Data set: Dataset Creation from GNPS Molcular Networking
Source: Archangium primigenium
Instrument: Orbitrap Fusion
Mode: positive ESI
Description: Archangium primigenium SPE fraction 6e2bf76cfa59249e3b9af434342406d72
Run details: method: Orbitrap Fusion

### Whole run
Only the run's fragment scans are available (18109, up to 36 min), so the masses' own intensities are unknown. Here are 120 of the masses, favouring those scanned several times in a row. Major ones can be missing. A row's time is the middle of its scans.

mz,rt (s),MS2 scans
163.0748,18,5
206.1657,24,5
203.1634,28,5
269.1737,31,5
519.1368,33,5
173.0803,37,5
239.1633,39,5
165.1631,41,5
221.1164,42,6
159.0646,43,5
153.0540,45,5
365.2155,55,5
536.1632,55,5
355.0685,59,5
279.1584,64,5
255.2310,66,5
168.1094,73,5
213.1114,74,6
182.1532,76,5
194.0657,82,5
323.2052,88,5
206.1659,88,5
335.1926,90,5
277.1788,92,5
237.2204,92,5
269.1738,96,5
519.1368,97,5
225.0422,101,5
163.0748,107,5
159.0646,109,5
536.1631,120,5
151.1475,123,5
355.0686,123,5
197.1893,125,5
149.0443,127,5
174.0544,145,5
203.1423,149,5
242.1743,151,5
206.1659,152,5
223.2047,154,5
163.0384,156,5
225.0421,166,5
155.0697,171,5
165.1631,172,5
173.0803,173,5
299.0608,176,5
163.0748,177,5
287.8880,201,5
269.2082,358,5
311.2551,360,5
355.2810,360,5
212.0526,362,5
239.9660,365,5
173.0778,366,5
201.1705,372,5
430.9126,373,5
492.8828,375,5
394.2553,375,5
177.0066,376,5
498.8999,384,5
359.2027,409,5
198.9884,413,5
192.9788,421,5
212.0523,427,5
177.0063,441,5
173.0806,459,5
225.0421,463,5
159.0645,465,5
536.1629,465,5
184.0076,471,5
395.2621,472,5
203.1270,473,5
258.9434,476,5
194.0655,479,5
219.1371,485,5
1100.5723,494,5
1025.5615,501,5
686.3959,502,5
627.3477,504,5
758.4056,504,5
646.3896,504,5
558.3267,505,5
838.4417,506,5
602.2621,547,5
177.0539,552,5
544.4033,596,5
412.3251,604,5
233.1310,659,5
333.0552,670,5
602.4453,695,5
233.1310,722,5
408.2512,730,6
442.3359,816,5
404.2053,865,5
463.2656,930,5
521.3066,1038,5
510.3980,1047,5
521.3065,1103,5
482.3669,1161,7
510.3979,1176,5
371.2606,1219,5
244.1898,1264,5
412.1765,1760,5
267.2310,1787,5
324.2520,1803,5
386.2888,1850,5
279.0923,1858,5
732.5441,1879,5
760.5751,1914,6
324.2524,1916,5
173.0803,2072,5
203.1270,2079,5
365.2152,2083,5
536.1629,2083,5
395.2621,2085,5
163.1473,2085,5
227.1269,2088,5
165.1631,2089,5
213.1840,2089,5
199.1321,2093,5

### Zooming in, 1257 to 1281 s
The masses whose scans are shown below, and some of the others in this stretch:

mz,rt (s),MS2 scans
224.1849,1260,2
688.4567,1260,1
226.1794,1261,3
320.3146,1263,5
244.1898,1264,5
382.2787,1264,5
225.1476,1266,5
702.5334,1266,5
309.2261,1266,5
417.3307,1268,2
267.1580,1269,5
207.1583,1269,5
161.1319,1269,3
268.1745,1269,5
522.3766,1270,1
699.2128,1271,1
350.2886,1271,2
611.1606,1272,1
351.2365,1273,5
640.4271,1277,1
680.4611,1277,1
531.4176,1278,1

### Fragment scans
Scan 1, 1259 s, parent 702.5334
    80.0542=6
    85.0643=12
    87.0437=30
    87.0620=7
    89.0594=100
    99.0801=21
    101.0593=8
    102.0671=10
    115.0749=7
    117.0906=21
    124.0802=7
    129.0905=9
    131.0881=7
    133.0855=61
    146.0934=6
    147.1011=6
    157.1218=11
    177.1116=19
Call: Ion C35H76NO12+, likely [M+NH4]+ of C35H72O12; structure open. Confidence 0.74.
Fragment ions: 177.1116 C8H17O4+; 157.1218 C9H17O2+; 147.1011 C7H15O3+; 129.0905 C7H13O2+; 117.0906 C6H13O2+; 115.0749 C6H11O2+; 101.0593 C5H9O2+; 99.0801 C6H11O+; 89.0594 C4H9O2+; 87.0437 C4H7O2+; 85.0643 C5H9O+
Chance of each structure for C35H72O12 [M+NH4]+: 0.10 CCCCCCCCCCCCCOCCOCCOCCOCCOCCOCCOCCOCCOCCOCCOCCO; 0.90 not listed

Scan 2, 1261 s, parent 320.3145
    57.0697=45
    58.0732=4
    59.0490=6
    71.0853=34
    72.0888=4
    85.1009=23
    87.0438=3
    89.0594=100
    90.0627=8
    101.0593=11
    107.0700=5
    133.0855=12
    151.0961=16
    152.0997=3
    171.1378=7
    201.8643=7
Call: Best ion formula, uncertain: C18H42NO3+. Confidence 0.70.
Fragment ions: 171.1378 C10H19O2+; 107.0700 C4H11O3+; 101.0593 C5H9O2+; 85.1009 C6H13+; 71.0853 C5H11+; 59.0490 C3H7O+; 57.0697 C4H9+
Chance of each structure for C18H38O3 [M+NH4]+: 0.23 2-(2-tetradecoxyethoxy)ethanol, CCCCCCCCCCCCCCOCCOCCO; 0.77 not listed

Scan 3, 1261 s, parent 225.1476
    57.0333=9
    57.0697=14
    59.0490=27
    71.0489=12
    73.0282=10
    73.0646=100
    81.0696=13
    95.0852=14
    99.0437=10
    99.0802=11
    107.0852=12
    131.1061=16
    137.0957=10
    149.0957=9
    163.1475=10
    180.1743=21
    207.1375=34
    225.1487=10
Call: Composition C13H21O3+; not identified further. Confidence 1.00.
Fragment ions: 225.1487 precursor; 207.1375 C13H19O2+ (loss of H2O); 163.1475 C12H19+ (loss of CH2O3); 149.0957 C10H13O+ (loss of C3H8O2); 137.0957 C9H13O+ (loss of C4H8O2); 131.1061 C7H15O2+ (loss of C6H6O); 107.0852 C8H11+; 99.0802 C6H11O+; 99.0437 C5H7O2+; 95.0852 C7H11+; 81.0696 C6H9+; 73.0646 C4H9O+; 73.0282 C3H5O2+; 71.0489 C4H7O+; 59.0490 C3H7O+; 57.0697 C4H9+; 57.0333 C3H5O+

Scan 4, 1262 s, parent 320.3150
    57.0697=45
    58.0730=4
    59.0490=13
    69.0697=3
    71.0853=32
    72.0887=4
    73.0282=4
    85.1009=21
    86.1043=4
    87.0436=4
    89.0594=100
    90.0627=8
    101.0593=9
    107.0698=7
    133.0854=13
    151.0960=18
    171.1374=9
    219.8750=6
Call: Best ion formula, uncertain: C18H42NO3+. Confidence 0.70.
Fragment ions: 171.1374 C10H19O2+; 107.0698 C4H11O3+; 101.0593 C5H9O2+; 85.1009 C6H13+; 73.0282 C3H5O2+; 71.0853 C5H11+; 59.0490 C3H7O+; 57.0697 C4H9+
Chance of each structure for C18H38O3 [M+NH4]+: 0.23 2-(2-tetradecoxyethoxy)ethanol, CCCCCCCCCCCCCCOCCOCCO; 0.77 not listed

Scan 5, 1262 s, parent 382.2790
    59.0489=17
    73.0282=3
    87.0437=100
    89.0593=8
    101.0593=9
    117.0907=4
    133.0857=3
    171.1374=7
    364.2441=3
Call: Ion C18H40NO7+, likely [M+NH4]+ of C18H36O7; structure open. Confidence 0.88.
Fragment ions: 171.1374 C10H19O2+; 117.0907 C6H13O2+; 101.0593 C5H9O2+; 89.0593 C4H9O2+; 87.0437 C4H7O2+; 59.0489 C3H7O+

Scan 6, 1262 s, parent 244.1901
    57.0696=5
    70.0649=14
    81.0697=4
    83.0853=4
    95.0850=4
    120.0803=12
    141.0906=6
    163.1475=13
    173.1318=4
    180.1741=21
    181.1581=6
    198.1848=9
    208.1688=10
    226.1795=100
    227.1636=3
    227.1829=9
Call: Ion C13H26NO3+, likely [M+H]+ of C13H25NO3; structure open. Confidence 0.95.
Fragment ions: 226.1795 C13H24NO2+ (loss of H2O); 208.1688 C13H22NO+ (loss of 2 H2O); 198.1848 C12H24NO+ (loss of CH2O2); 181.1581 C12H21O+ (loss of CH5NO2); 180.1741 C12H22N+ (loss of CH2O2 + H2O); 173.1318 C13H17+; 163.1475 C12H19+; 141.0906 C8H13O2+; 120.0803 C8H10N+; 95.0850 C7H11+; 83.0853 C6H11+; 70.0649 C4H8N+; 57.0696 C4H9+
Chance of each structure for C13H25NO3 [M+H]+: 0.21 13-amino-13-oxotridecanoic acid, NC(=O)CCCCCCCCCCCC(=O)O (in silico); 0.79 not listed

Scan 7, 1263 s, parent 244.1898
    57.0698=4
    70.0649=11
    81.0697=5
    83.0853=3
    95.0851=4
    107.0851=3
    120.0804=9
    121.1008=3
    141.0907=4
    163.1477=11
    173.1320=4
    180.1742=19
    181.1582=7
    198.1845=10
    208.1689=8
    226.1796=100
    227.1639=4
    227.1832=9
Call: Ion C13H26NO3+, likely [M+H]+ of C13H25NO3; structure open. Confidence 0.96.
Fragment ions: 227.1639 C13H23O3+ (loss of NH3); 226.1796 C13H24NO2+ (loss of H2O); 208.1689 C13H22NO+ (loss of 2 H2O); 198.1845 C12H24NO+ (loss of CH2O2); 181.1582 C12H21O+ (loss of CH5NO2); 180.1742 C12H22N+ (loss of CH2O2 + H2O); 163.1477 C12H19+; 120.0804 C8H10N+; 95.0851 C7H11+; 81.0697 C6H9+; 70.0649 C4H8N+; 57.0698 C4H9+
Chance of each structure for C13H25NO3 [M+H]+: 0.21 13-amino-13-oxotridecanoic acid, NC(=O)CCCCCCCCCCCC(=O)O (in silico); 0.79 not listed

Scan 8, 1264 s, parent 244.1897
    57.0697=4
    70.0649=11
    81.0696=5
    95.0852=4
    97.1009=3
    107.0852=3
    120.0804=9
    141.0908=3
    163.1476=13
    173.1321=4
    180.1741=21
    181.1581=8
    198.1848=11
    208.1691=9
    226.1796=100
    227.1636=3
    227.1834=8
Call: Ion C13H26NO3+, likely [M+H]+ of C13H25NO3; structure open. Confidence 0.96. Likely class: Fatty Acyls.
Fragment ions: 226.1796 C13H24NO2+ (loss of H2O); 208.1691 C13H22NO+ (loss of 2 H2O); 198.1848 C12H24NO+ (loss of CH2O2); 181.1581 C12H21O+ (loss of CH5NO2); 180.1741 C12H22N+ (loss of CH2O2 + H2O); 173.1321 C13H17+; 163.1476 C12H19+; 120.0804 C8H10N+; 81.0696 C6H9+; 70.0649 C4H8N+; 57.0697 C4H9+
Chance of each structure for C13H25NO3 [M+H]+: 0.21 13-amino-13-oxotridecanoic acid, NC(=O)CCCCCCCCCCCC(=O)O (in silico); 0.79 not listed

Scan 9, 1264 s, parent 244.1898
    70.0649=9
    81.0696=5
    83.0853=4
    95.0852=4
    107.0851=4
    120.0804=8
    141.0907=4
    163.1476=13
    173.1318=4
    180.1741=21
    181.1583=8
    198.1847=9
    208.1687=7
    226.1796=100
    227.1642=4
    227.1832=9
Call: Ion C13H26NO3+, likely [M+H]+ of C13H25NO3; structure open. Confidence 0.96. Likely class: Fatty Acyls.
Fragment ions: 227.1642 C13H23O3+ (loss of NH3); 226.1796 C13H24NO2+ (loss of H2O); 208.1687 C13H22NO+ (loss of 2 H2O); 198.1847 C12H24NO+ (loss of CH2O2); 181.1583 C12H21O+ (loss of CH5NO2); 180.1741 C12H22N+ (loss of CH2O2 + H2O); 163.1476 C12H19+; 141.0907 C8H13O2+; 120.0804 C8H10N+; 95.0852 C7H11+; 83.0853 C6H11+; 81.0696 C6H9+; 70.0649 C4H8N+
Chance of each structure for C13H25NO3 [M+H]+: 0.21 13-amino-13-oxotridecanoic acid, NC(=O)CCCCCCCCCCCC(=O)O (in silico); 0.79 not listed

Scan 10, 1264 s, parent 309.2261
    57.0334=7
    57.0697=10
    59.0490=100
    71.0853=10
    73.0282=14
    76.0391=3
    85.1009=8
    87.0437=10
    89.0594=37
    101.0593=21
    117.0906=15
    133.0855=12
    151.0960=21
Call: Ion C15H33O6+, likely [M+H]+ of C15H32O6; structure open. Confidence 0.99.
Fragment ions: 151.0960 C6H15O4+; 117.0906 C6H13O2+; 101.0593 C5H9O2+; 89.0594 C4H9O2+; 87.0437 C4H7O2+; 85.1009 C6H13+; 73.0282 C3H5O2+; 71.0853 C5H11+; 59.0490 C3H7O+; 57.0697 C4H9+; 57.0334 C3H5O+

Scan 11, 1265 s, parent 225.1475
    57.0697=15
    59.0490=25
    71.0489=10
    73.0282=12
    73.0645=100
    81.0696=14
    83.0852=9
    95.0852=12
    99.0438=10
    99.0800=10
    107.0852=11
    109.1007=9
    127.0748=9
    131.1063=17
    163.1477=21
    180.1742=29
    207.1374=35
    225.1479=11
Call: Composition C13H21O3+; not identified further. Confidence 1.00.
Fragment ions: 225.1479 precursor; 207.1374 C13H19O2+ (loss of H2O); 163.1477 C12H19+ (loss of CH2O3); 131.1063 C7H15O2+ (loss of C6H6O); 127.0748 C7H11O2+ (loss of C6H10O); 109.1007 C8H13+; 107.0852 C8H11+; 99.0800 C6H11O+; 99.0438 C5H7O2+; 95.0852 C7H11+; 83.0852 C6H11+; 81.0696 C6H9+; 73.0645 C4H9O+; 73.0282 C3H5O2+; 71.0489 C4H7O+; 59.0490 C3H7O+; 57.0697 C4H9+

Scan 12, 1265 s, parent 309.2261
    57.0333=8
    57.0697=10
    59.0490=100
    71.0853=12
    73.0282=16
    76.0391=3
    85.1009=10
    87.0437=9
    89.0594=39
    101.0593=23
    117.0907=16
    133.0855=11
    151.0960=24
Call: Ion C15H33O6+, likely [M+H]+ of C15H32O6; structure open. Confidence 0.99.
Fragment ions: 151.0960 C6H15O4+; 117.0907 C6H13O2+; 101.0593 C5H9O2+; 89.0594 C4H9O2+; 87.0437 C4H7O2+; 85.1009 C6H13+; 73.0282 C3H5O2+; 71.0853 C5H11+; 59.0490 C3H7O+; 57.0697 C4H9+; 57.0333 C3H5O+

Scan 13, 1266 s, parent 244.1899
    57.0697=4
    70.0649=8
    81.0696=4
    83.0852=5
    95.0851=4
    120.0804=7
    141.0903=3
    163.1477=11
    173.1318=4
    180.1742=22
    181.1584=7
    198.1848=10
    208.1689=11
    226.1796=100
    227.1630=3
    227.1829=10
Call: Ion C13H26NO3+, likely [M+H]+ of C13H25NO3; structure open. Confidence 0.96.
Fragment ions: 226.1796 C13H24NO2+ (loss of H2O); 208.1689 C13H22NO+ (loss of 2 H2O); 198.1848 C12H24NO+ (loss of CH2O2); 181.1584 C12H21O+ (loss of CH5NO2); 180.1742 C12H22N+ (loss of CH2O2 + H2O); 163.1477 C12H19+; 120.0804 C8H10N+; 83.0852 C6H11+; 70.0649 C4H8N+
Chance of each structure for C13H25NO3 [M+H]+: 0.21 13-amino-13-oxotridecanoic acid, NC(=O)CCCCCCCCCCCC(=O)O (in silico); 0.79 not listed

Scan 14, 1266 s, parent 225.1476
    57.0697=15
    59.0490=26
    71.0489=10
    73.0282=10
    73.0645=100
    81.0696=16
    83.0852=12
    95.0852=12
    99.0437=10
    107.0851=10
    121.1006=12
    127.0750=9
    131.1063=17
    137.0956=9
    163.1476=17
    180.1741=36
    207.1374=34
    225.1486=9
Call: Ion C13H21O3+, likely [M+H]+ of C13H20O3; structure open. Confidence 0.96.
Fragment ions: 225.1486 precursor; 207.1374 C13H19O2+ (loss of H2O); 163.1476 C12H19+ (loss of CH2O3); 137.0956 C9H13O+ (loss of C4H8O2); 131.1063 C7H15O2+ (loss of C6H6O); 127.0750 C7H11O2+ (loss of C6H10O); 121.1006 C9H13+; 107.0851 C8H11+; 99.0437 C5H7O2+; 95.0852 C7H11+; 83.0852 C6H11+; 81.0696 C6H9+; 73.0645 C4H9O+; 73.0282 C3H5O2+; 71.0489 C4H7O+; 59.0490 C3H7O+; 57.0697 C4H9+

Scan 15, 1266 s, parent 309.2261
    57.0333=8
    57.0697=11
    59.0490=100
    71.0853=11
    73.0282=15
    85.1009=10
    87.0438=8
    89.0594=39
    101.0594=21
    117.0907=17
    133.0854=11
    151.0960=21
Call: Ion C15H33O6+, likely [M+H]+ of C15H32O6; structure open. Confidence 0.99. Likely class: Organooxygen compounds.
Fragment ions: 151.0960 C6H15O4+; 117.0907 C6H13O2+; 101.0594 C5H9O2+; 89.0594 C4H9O2+; 87.0438 C4H7O2+; 85.1009 C6H13+; 73.0282 C3H5O2+; 71.0853 C5H11+; 59.0490 C3H7O+; 57.0697 C4H9+; 57.0333 C3H5O+

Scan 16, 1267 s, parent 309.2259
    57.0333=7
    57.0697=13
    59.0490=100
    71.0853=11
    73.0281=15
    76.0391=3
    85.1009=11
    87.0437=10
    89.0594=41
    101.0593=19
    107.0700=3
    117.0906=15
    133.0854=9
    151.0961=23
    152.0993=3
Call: Ion C15H33O6+, likely [M+H]+ of C15H32O6; structure open. Confidence 0.99. Likely class: Organooxygen compounds.
Fragment ions: 151.0961 C6H15O4+; 117.0906 C6H13O2+; 101.0593 C5H9O2+; 89.0594 C4H9O2+; 87.0437 C4H7O2+; 85.1009 C6H13+; 73.0281 C3H5O2+; 71.0853 C5H11+; 59.0490 C3H7O+; 57.0697 C4H9+; 57.0333 C3H5O+

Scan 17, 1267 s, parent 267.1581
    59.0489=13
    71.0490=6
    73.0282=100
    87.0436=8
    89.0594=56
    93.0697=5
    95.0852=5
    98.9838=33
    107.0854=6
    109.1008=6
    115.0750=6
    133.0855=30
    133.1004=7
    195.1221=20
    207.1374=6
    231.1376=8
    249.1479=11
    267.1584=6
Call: Ion C15H23O4+, likely [M+H]+ of C15H22O4; structure open. Confidence 0.95.
Fragment ions: 267.1584 precursor; 249.1479 C15H21O3+ (loss of H2O); 231.1376 C15H19O2+ (loss of 2 H2O); 207.1374 C13H19O2+ (loss of C2H4O2); 115.0750 C6H11O2+; 109.1008 C8H13+; 107.0854 C8H11+; 95.0852 C7H11+; 93.0697 C7H9+; 87.0436 C4H7O2+; 73.0282 C3H5O2+; 71.0490 C4H7O+; 59.0489 C3H7O+

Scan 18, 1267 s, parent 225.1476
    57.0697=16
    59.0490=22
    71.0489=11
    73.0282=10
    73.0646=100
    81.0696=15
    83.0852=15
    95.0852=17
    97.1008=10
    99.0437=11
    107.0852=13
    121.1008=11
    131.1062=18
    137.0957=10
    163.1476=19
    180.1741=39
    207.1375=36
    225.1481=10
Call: Ion C13H21O3+, likely [M+H]+ of C13H20O3; structure open. Confidence 0.95.
Fragment ions: 225.1481 precursor; 207.1375 C13H19O2+ (loss of H2O); 163.1476 C12H19+ (loss of CH2O3); 137.0957 C9H13O+ (loss of C4H8O2); 131.1062 C7H15O2+ (loss of C6H6O); 121.1008 C9H13+; 107.0852 C8H11+; 99.0437 C5H7O2+; 97.1008 C7H13+; 95.0852 C7H11+; 83.0852 C6H11+; 81.0696 C6H9+; 73.0646 C4H9O+; 73.0282 C3H5O2+; 71.0489 C4H7O+; 59.0490 C3H7O+; 57.0697 C4H9+

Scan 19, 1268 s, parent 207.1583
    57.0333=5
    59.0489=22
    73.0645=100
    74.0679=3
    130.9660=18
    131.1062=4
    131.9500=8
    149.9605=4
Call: Ion C10H23O4+, likely [M+H]+ of C10H22O4; structure open. Confidence 0.99. Likely class: Organooxygen compounds.
Fragment ions: 131.1062 C7H15O2+ (loss of C3H8O2); 73.0645 C4H9O+; 59.0489 C3H7O+; 57.0333 C3H5O+
Chance of each structure for C10H22O4 [M+H]+: 0.37 COCC(C)OCC(C)OCC(C)O; 0.07 2-[2-(2-methoxypropoxy)propoxy]propan-1-ol, COC(C)COC(C)COC(C)CO; 0.05 1-[2-(2-methoxypropoxy)propoxy]propan-2-ol, COC(C)COC(C)COCC(C)O; 0.51 not listed

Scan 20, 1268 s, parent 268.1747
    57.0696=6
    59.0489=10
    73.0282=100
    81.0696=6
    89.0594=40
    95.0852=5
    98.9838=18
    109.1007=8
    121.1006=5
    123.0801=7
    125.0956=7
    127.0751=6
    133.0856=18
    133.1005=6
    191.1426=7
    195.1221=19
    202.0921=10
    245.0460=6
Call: Ion C11H26NO6+, likely [M+NH4]+ of C11H22O6; structure open. Confidence 0.98.
Fragment ions: 195.1221 C8H19O5+ (loss of C3H7NO); 127.0751 C7H11O2+; 125.0956 C8H13O+; 123.0801 C8H11O+; 121.1006 C9H13+; 109.1007 C8H13+; 95.0852 C7H11+; 89.0594 C4H9O2+; 81.0696 C6H9+; 73.0282 C3H5O2+; 59.0489 C3H7O+; 57.0696 C4H9+

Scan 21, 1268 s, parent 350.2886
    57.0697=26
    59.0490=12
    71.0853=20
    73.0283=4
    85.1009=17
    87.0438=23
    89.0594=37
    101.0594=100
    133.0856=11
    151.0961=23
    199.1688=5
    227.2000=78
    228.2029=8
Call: Ion C18H40NO5+, likely [M+NH4]+ of C18H36O5; structure open. Confidence 0.91.
Fragment ions: 151.0961 C6H15O4+; 101.0594 C5H9O2+; 87.0438 C4H7O2+; 85.1009 C6H13+; 71.0853 C5H11+; 59.0490 C3H7O+; 57.0697 C4H9+
Chance of each structure for C18H36O5 [M+NH4]+: 0.23 2-[2-(2-hydroxyethoxy)ethoxy]ethyl dodecanoate, CCCCCCCCCCCC(=O)OCCOCCOCCO; 0.77 not listed

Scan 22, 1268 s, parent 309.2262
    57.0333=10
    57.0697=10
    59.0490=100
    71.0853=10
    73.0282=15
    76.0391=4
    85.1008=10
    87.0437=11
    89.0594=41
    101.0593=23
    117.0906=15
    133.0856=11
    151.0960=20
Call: Ion C15H33O6+, likely [M+H]+ of C15H32O6; structure open. Confidence 0.99.
Fragment ions: 151.0960 C6H15O4+; 117.0906 C6H13O2+; 101.0593 C5H9O2+; 89.0594 C4H9O2+; 87.0437 C4H7O2+; 85.1008 C6H13+; 73.0282 C3H5O2+; 71.0853 C5H11+; 59.0490 C3H7O+; 57.0697 C4H9+; 57.0333 C3H5O+

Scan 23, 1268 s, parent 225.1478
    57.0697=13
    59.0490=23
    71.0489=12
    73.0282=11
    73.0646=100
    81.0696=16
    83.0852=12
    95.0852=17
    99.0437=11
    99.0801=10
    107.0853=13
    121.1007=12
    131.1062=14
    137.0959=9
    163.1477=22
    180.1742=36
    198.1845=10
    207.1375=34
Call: Ion C13H21O3+, likely [M+H]+ of C13H20O3; structure open. Confidence 0.95.
Fragment ions: 207.1375 C13H19O2+ (loss of H2O); 163.1477 C12H19+ (loss of CH2O3); 137.0959 C9H13O+ (loss of C4H8O2); 131.1062 C7H15O2+ (loss of C6H6O); 121.1007 C9H13+; 107.0853 C8H11+; 99.0801 C6H11O+; 99.0437 C5H7O2+; 95.0852 C7H11+; 83.0852 C6H11+; 81.0696 C6H9+; 73.0646 C4H9O+; 73.0282 C3H5O2+; 71.0489 C4H7O+; 59.0490 C3H7O+; 57.0697 C4H9+

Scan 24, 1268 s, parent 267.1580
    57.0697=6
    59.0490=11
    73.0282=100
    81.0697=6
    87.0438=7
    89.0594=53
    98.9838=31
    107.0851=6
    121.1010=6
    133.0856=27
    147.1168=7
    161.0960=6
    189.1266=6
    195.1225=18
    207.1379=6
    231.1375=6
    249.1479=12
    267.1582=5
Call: Ion C15H23O4+, likely [M+H]+ of C15H22O4; structure open. Confidence 0.95.
Fragment ions: 267.1582 precursor; 249.1479 C15H21O3+ (loss of H2O); 231.1375 C15H19O2+ (loss of 2 H2O); 207.1379 C13H19O2+ (loss of C2H4O2); 189.1266 C13H17O+ (loss of C2H6O3); 161.0960 C11H13O+; 147.1168 C11H15+; 121.1010 C9H13+; 107.0851 C8H11+; 87.0438 C4H7O2+; 81.0697 C6H9+; 73.0282 C3H5O2+; 59.0490 C3H7O+; 57.0697 C4H9+

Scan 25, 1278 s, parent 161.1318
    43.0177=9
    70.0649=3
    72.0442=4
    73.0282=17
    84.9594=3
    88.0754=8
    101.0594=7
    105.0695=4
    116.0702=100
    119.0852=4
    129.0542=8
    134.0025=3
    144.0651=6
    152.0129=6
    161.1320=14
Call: Composition C12H17+; not identified further. This ion alone may not settle the call. Much of the strong signal is not assigned to this ion.

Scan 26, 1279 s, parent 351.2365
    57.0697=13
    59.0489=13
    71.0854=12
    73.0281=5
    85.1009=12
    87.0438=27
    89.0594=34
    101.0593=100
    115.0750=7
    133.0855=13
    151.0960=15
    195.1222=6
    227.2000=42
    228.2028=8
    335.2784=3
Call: Ion C17H35O7+, likely [M+H]+ of C17H34O7; structure open. Confidence 0.89.
Fragment ions: 227.2000 C14H27O2+; 195.1222 C8H19O5+; 151.0960 C6H15O4+; 115.0750 C6H11O2+; 101.0593 C5H9O2+; 89.0594 C4H9O2+; 87.0438 C4H7O2+; 85.1009 C6H13+; 73.0281 C3H5O2+; 71.0854 C5H11+; 59.0489 C3H7O+; 57.0697 C4H9+

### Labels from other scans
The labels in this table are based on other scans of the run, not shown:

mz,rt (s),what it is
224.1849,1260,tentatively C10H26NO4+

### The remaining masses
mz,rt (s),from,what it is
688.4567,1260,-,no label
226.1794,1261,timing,probably [M+H-H2O]+ of the molecule that gives 244.1898 (C13H25NO3)
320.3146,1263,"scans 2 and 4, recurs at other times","tentatively C18H42NO3+ (perhaps background, or a peak's tail)"
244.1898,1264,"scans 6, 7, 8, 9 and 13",probably C13H25NO3 [M+H]+
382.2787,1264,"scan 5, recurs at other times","probably C18H36O7 [M+NH4]+ (perhaps background, or a peak's tail)"
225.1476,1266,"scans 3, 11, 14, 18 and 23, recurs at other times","probably C13H20O3 [M+H]+ (perhaps background, or a peak's tail)"
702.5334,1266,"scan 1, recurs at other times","probably C35H72O12 [M+NH4]+ (perhaps background, or a peak's tail)"
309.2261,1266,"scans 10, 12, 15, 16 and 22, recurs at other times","probably C15H32O6 [M+H]+ (perhaps background, or a peak's tail)"
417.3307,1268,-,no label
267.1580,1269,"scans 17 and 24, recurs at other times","probably C15H22O4 [M+H]+ (perhaps background, or a peak's tail)"
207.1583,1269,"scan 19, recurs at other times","probably C10H22O4 [M+H]+ (perhaps background, or a peak's tail)"
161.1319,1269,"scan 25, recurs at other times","probably C12H17+ (the spectrum may be mixed) (perhaps background, or a peak's tail)"
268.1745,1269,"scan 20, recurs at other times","probably C11H22O6 [M+NH4]+ (perhaps background, or a peak's tail)"
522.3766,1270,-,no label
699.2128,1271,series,"likely a PEG-type polymer or detergent, in a series 44.026 Da apart in neutral mass"
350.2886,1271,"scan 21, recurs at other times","probably C18H36O5 [M+NH4]+ (perhaps background, or a peak's tail)"
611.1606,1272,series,"likely a PEG-type polymer or detergent, in a series 44.026 Da apart in neutral mass"
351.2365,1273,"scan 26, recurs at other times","probably C17H34O7 [M+H]+ (perhaps background, or a peak's tail)"
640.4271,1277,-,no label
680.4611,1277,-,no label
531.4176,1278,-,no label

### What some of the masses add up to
- At 1264 s, 2 masses probably come from one molecule, C13H25NO3: 244.1898 [M+H]+ and 226.1794 [M+H-H2O]+.